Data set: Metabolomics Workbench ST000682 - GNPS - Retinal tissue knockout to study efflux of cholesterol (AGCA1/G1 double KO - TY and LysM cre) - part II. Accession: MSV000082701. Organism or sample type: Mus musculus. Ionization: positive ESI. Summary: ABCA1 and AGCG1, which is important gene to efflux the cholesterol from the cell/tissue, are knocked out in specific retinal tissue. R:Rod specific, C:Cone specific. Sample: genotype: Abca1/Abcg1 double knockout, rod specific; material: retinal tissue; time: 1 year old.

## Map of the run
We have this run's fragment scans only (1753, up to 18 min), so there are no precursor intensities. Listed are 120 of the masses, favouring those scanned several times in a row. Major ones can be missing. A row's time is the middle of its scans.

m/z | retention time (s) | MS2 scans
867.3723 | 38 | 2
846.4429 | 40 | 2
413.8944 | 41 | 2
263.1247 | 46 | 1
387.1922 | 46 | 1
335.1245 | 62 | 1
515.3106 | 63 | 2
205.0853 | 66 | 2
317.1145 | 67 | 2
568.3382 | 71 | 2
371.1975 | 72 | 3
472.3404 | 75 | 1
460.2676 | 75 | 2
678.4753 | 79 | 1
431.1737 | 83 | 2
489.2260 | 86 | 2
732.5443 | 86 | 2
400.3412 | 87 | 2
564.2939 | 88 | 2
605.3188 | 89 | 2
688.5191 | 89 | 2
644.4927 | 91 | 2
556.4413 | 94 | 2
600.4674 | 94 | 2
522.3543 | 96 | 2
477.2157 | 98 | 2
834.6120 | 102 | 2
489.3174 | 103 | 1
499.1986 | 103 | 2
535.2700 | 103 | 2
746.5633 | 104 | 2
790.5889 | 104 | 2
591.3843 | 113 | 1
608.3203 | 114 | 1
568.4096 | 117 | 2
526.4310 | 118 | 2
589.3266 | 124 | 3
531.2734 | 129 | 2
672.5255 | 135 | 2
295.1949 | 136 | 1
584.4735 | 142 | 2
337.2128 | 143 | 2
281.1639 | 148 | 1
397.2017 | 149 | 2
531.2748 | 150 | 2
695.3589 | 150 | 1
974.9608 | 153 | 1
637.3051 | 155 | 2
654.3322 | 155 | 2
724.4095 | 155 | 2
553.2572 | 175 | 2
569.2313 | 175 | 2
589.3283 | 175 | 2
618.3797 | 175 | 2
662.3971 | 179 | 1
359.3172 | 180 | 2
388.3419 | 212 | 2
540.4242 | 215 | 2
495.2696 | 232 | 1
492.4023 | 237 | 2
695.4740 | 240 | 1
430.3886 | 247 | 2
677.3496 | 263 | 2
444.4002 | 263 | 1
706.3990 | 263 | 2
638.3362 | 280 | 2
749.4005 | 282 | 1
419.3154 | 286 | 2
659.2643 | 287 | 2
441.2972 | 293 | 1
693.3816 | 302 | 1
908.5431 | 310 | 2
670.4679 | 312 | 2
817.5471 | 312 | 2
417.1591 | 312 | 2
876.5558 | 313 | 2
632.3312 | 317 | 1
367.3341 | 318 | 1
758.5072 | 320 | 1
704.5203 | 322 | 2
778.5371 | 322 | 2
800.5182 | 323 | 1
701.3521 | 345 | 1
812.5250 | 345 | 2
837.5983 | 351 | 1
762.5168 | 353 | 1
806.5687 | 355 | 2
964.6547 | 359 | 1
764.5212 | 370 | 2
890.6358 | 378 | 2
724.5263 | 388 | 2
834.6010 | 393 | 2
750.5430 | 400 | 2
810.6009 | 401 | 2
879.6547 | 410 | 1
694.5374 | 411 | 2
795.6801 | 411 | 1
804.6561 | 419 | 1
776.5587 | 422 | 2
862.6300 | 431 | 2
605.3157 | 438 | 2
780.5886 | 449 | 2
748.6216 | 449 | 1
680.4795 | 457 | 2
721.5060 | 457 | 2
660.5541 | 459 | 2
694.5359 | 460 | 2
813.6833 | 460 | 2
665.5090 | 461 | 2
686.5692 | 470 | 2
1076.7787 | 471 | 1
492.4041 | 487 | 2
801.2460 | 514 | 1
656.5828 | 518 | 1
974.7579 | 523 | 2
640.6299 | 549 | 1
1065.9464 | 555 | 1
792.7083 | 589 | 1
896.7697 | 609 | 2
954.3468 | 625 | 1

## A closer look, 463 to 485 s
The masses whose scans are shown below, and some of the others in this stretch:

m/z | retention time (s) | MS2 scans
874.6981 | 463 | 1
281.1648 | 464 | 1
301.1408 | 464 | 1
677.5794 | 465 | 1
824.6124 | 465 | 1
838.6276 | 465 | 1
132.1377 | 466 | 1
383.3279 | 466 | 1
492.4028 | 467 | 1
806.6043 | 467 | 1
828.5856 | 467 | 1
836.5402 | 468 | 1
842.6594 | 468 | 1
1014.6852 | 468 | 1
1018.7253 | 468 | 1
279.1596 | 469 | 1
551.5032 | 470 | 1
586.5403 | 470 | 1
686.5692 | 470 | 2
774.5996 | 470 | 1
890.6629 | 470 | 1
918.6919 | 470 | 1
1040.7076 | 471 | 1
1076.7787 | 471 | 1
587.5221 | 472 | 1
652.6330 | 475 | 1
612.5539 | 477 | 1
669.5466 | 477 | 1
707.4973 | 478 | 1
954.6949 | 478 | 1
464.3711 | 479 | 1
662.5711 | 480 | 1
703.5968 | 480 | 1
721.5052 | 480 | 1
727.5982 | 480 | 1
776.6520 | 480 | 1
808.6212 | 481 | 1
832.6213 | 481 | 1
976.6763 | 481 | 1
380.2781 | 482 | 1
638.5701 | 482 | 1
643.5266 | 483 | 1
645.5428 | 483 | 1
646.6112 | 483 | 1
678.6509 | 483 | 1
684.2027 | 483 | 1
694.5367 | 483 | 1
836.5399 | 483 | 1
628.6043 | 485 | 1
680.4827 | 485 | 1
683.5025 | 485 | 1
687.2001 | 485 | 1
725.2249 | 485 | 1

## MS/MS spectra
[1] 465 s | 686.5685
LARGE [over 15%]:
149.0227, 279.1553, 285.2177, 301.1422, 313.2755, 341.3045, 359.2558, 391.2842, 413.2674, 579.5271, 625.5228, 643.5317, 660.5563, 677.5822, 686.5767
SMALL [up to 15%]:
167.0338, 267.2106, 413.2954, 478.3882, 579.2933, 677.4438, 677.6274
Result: Tentative composition C43H76NO5+. A better scan would help confirm this. (p = 0.79).
Peak formulas, by exact mass:
- 149.0227 C8H5O3+
- 167.0338 C8H7O4+
- 267.2106 C20H27+
- 301.1422 C18H21O4+
- 313.2755 C22H35N+•
- 341.3045 C21H41O3+
- 391.2842 C24H39O4+
- 478.3882 C29H52NO4+
- 643.5317 C41H71O5+ loss of C2H5N
- 660.5563 C41H74NO5+ loss of C2H2
- 686.5767 C43H76NO5+ (precursor)

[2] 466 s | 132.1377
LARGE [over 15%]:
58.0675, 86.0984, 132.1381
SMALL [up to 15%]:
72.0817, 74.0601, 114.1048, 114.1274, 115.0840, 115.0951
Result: Tentative composition C7H18NO+. The call may need more than this one scan.

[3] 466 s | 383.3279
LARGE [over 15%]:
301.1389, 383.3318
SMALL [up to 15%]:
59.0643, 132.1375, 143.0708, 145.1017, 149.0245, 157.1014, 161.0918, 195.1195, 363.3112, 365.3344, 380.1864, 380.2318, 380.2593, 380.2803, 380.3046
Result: By mass alone: 161.0918 C6H13N2O3+, 145.1017 C11H13+, 143.0708 C7H11O3+, 132.1375 C7H18NO+.

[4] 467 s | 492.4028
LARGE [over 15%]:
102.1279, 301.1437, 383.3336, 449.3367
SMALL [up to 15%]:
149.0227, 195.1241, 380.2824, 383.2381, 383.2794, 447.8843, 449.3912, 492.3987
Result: Tentative composition C30H54NO4+. A better scan would help confirm this.

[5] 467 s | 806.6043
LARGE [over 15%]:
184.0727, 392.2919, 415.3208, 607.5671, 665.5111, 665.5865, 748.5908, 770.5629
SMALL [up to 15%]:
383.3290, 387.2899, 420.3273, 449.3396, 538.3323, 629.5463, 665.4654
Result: Tentative composition C47H85NO7P+. (p = 0.61).
Peak formulas, by exact mass:
- 184.0727 C5H15NO4P+
- 383.3290 C27H43O+
- 387.2899 C25H39O3+
- 392.2919 C20H43NO4P+
- 415.3208 C27H43O3+
- 420.3273 C29H42NO+
- 449.3396 C24H50O5P+
- 607.5671 C39H75O4+ loss of C8H10NO3P
- 629.5463 C41H73O4+ loss of C6H12NO3P
- 665.5111 C39H72NO5P+•
- 665.5865 C45H77O3+ loss of C2H8NO4P
- 770.5629 C47H79O6P+•

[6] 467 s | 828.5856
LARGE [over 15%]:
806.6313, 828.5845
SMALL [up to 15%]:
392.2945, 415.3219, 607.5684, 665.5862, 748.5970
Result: Tentative composition C47H84NNaO7P+. This ion alone may not settle the call. Some main peaks are unassigned, so the spectrum may be mixed.

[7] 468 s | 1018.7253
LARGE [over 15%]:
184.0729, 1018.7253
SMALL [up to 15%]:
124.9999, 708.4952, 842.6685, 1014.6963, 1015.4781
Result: [M+H]+ of PC 54:12, C62H100NO8P. (p = 0.91).
Peak formulas, by exact mass:
- 124.9999 C2H6O4P+
- 184.0729 C5H15NO4P+
- 1018.7253 C62H101NO8P+ (precursor)

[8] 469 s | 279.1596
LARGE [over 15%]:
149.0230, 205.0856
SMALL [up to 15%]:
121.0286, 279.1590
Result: [M+H]+ of C16H22O4; a weak lead is Dibutyl phthalate, CCCCOC(=O)c1ccccc1C(=O)OCCCC or something close to it. (p = 0.52). Likely class: Benzene and substituted derivatives.
Peak formulas, by exact mass:
- 121.0286 C7H5O2+ loss of C9H18O2
- 149.0230 C8H5O3+ loss of C8H18O
- 205.0856 C12H13O3+ loss of C4H10O
- 279.1590 C16H23O4+ (precursor)

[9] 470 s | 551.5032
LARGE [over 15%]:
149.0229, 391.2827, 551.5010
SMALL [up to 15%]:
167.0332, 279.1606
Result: Tentative composition C35H67O4+. This ion alone may not settle the call.

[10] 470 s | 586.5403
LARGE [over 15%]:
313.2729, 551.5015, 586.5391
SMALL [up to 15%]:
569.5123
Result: Lipid: DG 16:0_16:0 (C35H68O5, [M+NH4]+).
Peak formulas, by exact mass:
- 313.2729 C19H37O3+
- 551.5015 C35H67O4+ loss of H2O + NH3
- 569.5123 C35H69O5+ loss of NH3
- 586.5391 C35H72NO5+ (precursor)

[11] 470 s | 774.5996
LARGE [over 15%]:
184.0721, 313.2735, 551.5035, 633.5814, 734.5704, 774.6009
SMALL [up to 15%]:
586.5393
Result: The ion is C43H85NO8P+. (p = 0.92). Likely class: Glycerophospholipids.
Peak formulas, by exact mass:
- 313.2735 C19H37O3+
- 551.5035 C35H67O4+
- 586.5393 C35H72NO5+ loss of C8H13O3P
- 633.5814 C41H77O4+ loss of C2H8NO4P
- 734.5704 C40H81NO8P+ loss of C3H4
- 774.6009 C43H85NO8P+ (precursor)

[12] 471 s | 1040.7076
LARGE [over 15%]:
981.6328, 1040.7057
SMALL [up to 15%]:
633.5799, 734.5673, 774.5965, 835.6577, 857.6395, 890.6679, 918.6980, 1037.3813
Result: Comes out with scan 7, and together they fit one molecule, C62H100NO8P, as [M+H]+ there and [M+Na]+ here. Probably PC 54:12, C62H100NO8P, as [M+Na]+. (p = 0.87).
Peak formulas, by exact mass:
- 981.6328 C59H91NaO8P+ loss of C3H9N
- 1040.7057 C62H100NNaO8P+ (precursor)

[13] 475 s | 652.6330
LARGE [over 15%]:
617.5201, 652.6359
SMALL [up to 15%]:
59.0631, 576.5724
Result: Likely inorganic or metal-containing ion. A better scan would help confirm this. (p = 0.76)

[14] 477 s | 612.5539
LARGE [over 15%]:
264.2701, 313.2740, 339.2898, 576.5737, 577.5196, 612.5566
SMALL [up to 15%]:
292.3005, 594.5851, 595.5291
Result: DG 16:0_18:1, C37H70O5, [M+NH4]+; diacylglycerol by its class-specific fragments. Double-bond positions are not determined.
Peak formulas, by exact mass:
- 292.3005 C20H38N+
- 313.2740 C19H37O3+
- 339.2898 C21H39O3+
- 577.5196 C37H69O4+ loss of H2O + NH3
- 595.5291 C37H71O5+ loss of NH3
- 612.5566 C37H74NO5+ (precursor)

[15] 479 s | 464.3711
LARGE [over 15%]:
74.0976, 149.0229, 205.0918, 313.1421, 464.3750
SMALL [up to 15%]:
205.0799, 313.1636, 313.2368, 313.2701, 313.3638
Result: Tentative composition C28H50NO4+. (p = 0.55).
Peak formulas, by exact mass:
- 149.0229 C8H5O3+
- 313.2368 C18H33O4+ loss of C10H17N
- 464.3750 C28H50NO4+ (precursor)

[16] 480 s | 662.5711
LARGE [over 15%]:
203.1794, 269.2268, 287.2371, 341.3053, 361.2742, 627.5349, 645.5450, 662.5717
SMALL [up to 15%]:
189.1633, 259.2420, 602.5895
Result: Fragments are those of a diacylglycerol. Mass fits DG 18:0_20:4, C41H72O5, as [M+NH4]+.
Peak formulas, by exact mass:
- 189.1633 C14H21+
- 203.1794 C15H23+
- 259.2420 C19H31+
- 269.2268 C20H29+
- 287.2371 C20H31O+
- 341.3053 C21H41O3+
- 361.2742 C23H37O3+
- 627.5349 C41H71O4+ loss of H2O + NH3
- 645.5450 C41H73O5+ loss of NH3
- 662.5717 C41H76NO5+ (precursor)

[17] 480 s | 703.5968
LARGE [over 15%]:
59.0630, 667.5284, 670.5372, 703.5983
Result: The ion is C43H79N2O5+. This ion alone may not settle the call. Some main peaks are unassigned, so the spectrum may be mixed.

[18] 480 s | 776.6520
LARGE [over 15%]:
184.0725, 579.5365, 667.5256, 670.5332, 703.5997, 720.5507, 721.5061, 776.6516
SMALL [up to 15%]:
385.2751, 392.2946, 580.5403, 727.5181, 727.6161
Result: [M+H]+ of PC O-36:0, C44H90NO7P (rule-based lipid annotation).
Peak formulas, by exact mass:
- 184.0725 C5H15NO4P+
- 385.2751 C25H37O3+
- 579.5365 C37H71O4+
- 703.5997 C41H84O6P+ loss of C3H7NO
- 776.6516 C44H91NO7P+ (precursor)

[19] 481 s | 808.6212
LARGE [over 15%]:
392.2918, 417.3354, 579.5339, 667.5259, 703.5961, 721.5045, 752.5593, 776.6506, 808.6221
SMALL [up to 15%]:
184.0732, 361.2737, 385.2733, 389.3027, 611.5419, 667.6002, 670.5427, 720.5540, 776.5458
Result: Tentative composition C47H87NO7P+. (p = 0.87). Likely class: Glycerophospholipids.
Peak formulas, by exact mass:
- 184.0732 C5H15NO4P+
- 361.2737 C23H37O3+
- 389.3027 C25H41O3+
- 392.2918 C20H43NO4P+
- 417.3354 C27H45O3+
- 579.5339 C37H71O4+
- 667.5259 C39H74NO5P+•
- 667.6002 C45H79O3+ loss of C2H8NO4P
- 703.5961 C41H84O6P+ loss of C6H3NO
- 752.5593 C43H79NO7P+ loss of C4H8
- 808.6221 C47H87NO7P+ (precursor)

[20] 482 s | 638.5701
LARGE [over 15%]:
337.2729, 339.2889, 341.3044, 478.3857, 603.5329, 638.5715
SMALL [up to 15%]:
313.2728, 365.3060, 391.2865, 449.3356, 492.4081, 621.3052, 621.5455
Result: DG 36:2, C39H72O5, [M+NH4]+; diacylglycerol by its class-specific fragments. Sum composition; the individual chains are not resolved.
Peak formulas, by exact mass:
- 313.2728 C19H37O3+
- 337.2729 C21H37O3+
- 339.2889 C21H39O3+
- 341.3044 C21H41O3+
- 365.3060 C23H41O3+
- 603.5329 C39H71O4+ loss of H2O + NH3
- 621.5455 C39H73O5+ loss of NH3
- 638.5715 C39H76NO5+ (precursor)

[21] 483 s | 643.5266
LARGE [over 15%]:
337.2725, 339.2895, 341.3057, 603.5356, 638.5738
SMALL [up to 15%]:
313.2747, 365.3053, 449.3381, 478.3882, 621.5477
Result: Comes out with scan 20, and together they fit one molecule, C39H72O5, as [M+NH4]+ there and [M+Na]+ here. That would make the ion C39H72NaO5+.
Peak formulas, by exact mass:
- 313.2747 C19H37O3+
- 339.2895 C21H39O3+
- 341.3057 C21H41O3+
- 365.3053 C23H41O3+

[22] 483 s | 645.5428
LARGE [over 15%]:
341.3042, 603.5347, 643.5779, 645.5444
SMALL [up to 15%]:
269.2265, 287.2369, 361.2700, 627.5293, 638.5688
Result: Elutes with scan 16, and together they fit one molecule, C41H72O5, as [M+NH4]+ there and [M+H]+ here. The ion is then C41H73O5+.

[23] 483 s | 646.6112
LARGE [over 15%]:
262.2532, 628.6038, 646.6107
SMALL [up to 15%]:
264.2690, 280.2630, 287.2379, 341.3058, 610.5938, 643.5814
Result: The ion is C42H80NO3+. (p = 0.99). Likely class: Sphingolipids.
Peak formulas, by exact mass:
- 262.2532 C18H32N+
- 264.2690 C18H34N+
- 280.2630 C18H34NO+
- 287.2379 C20H31O+
- 341.3058 C21H41O3+
- 610.5938 C42H76NO+ loss of 2 H2O
- 628.6038 C42H78NO2+ loss of H2O
- 646.6107 C42H80NO3+ (precursor)

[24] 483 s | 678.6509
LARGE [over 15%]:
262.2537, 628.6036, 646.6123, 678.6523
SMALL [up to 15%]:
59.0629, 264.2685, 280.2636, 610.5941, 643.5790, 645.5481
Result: Likely inorganic or metal-containing ion. A better scan would help confirm this. (p = 0.72)

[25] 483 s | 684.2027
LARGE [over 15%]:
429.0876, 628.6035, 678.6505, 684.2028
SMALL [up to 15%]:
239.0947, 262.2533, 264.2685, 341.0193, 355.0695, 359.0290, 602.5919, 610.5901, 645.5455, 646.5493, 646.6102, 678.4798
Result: Likely siloxane background ion. A better scan would help confirm this. (p = 0.93)

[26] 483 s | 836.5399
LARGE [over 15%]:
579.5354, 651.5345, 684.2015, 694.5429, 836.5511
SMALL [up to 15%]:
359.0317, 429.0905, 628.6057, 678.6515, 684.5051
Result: Level 3: PS 40:6 | C46H78NO10P | [M+H]+.
Peak formulas, by exact mass:
- 579.5354 C37H71O4+
- 836.5511 C46H79NO10P+ (precursor)

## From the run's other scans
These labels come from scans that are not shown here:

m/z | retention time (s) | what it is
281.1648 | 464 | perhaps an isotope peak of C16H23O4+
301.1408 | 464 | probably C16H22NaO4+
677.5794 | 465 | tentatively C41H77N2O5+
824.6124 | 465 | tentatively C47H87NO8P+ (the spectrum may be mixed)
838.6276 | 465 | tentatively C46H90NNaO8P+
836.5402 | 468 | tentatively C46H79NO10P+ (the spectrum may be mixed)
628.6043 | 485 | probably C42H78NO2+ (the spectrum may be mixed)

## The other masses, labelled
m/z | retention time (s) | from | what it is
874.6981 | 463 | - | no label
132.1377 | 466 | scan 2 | tentatively C7H18NO+
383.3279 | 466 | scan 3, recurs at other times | no label (perhaps background, or a peak's tail)
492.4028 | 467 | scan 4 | tentatively C30H54NO4+
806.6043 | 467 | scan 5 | tentatively C47H85NO7P+
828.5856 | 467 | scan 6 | tentatively C47H84NNaO7P+ (the spectrum may be mixed)
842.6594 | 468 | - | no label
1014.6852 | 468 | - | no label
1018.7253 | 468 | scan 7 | PC 54:12, C62H100NO8P [M+H]+
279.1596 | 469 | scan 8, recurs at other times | tentatively Dibutyl phthalate or an isomer, C16H22O4 [M+H]+, usually a lab contaminant (perhaps background, or a peak's tail)
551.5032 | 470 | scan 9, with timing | probably [M+H-H2O]+ of the molecule that gives 586.5403 (DG 16:0_16:0)
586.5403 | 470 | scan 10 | DG 16:0_16:0, C35H68O5 [M+NH4]+
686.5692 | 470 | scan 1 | tentatively C43H76NO5+
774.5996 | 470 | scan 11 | C43H85NO8P+
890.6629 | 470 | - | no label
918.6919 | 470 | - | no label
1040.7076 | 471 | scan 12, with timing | probably [M+Na]+ of the molecule that gives 1018.7253 (PC 54:12)
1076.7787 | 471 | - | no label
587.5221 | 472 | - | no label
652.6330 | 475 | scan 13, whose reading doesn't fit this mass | no label
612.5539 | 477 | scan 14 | DG 16:0_18:1, C37H70O5 [M+NH4]+
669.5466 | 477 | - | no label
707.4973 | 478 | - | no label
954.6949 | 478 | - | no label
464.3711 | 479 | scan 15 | tentatively C28H50NO4+
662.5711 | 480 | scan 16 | DG 18:0_20:4, C41H72O5 [M+NH4]+
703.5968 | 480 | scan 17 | probably C43H79N2O5+ (the spectrum may be mixed)
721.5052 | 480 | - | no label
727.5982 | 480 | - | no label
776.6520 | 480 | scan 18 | PC O-36:0, C44H90NO7P [M+H]+
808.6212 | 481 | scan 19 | tentatively C47H87NO7P+
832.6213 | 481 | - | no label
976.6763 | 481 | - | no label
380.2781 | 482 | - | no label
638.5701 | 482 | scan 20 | DG 36:2, C39H72O5 [M+NH4]+
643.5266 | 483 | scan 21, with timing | probably [M+Na]+ of the molecule that gives 638.5701 (DG 36:2)
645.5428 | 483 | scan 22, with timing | probably [M+H]+ of the molecule that gives 662.5711 (DG 18:0_20:4)
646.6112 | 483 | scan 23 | C42H80NO3+
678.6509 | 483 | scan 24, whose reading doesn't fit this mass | no label
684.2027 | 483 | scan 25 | probably a siloxane background ion
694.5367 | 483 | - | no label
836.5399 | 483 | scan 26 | PS 40:6, C46H78NO10P [M+H]+
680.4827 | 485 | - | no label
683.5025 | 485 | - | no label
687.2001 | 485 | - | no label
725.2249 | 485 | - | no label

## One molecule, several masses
- At 468 s, 2 masses probably come from one molecule, PC 54:12 (C62H100NO8P): 1018.7253 [M+H]+ and 1040.7076 [M+Na]+.
- At 470 s, 2 masses probably come from one molecule, DG 16:0_16:0 (C35H68O5): 586.5403 [M+NH4]+ and 551.5032 [M+H-H2O]+.
- At 480 s, 2 masses probably come from one molecule, DG 18:0_20:4 (C41H72O5): 662.5711 [M+NH4]+ and 645.5428 [M+H]+.
- At 482 s, 2 masses probably come from one molecule, DG 36:2 (C39H72O5): 638.5701 [M+NH4]+ and 643.5266 [M+Na]+.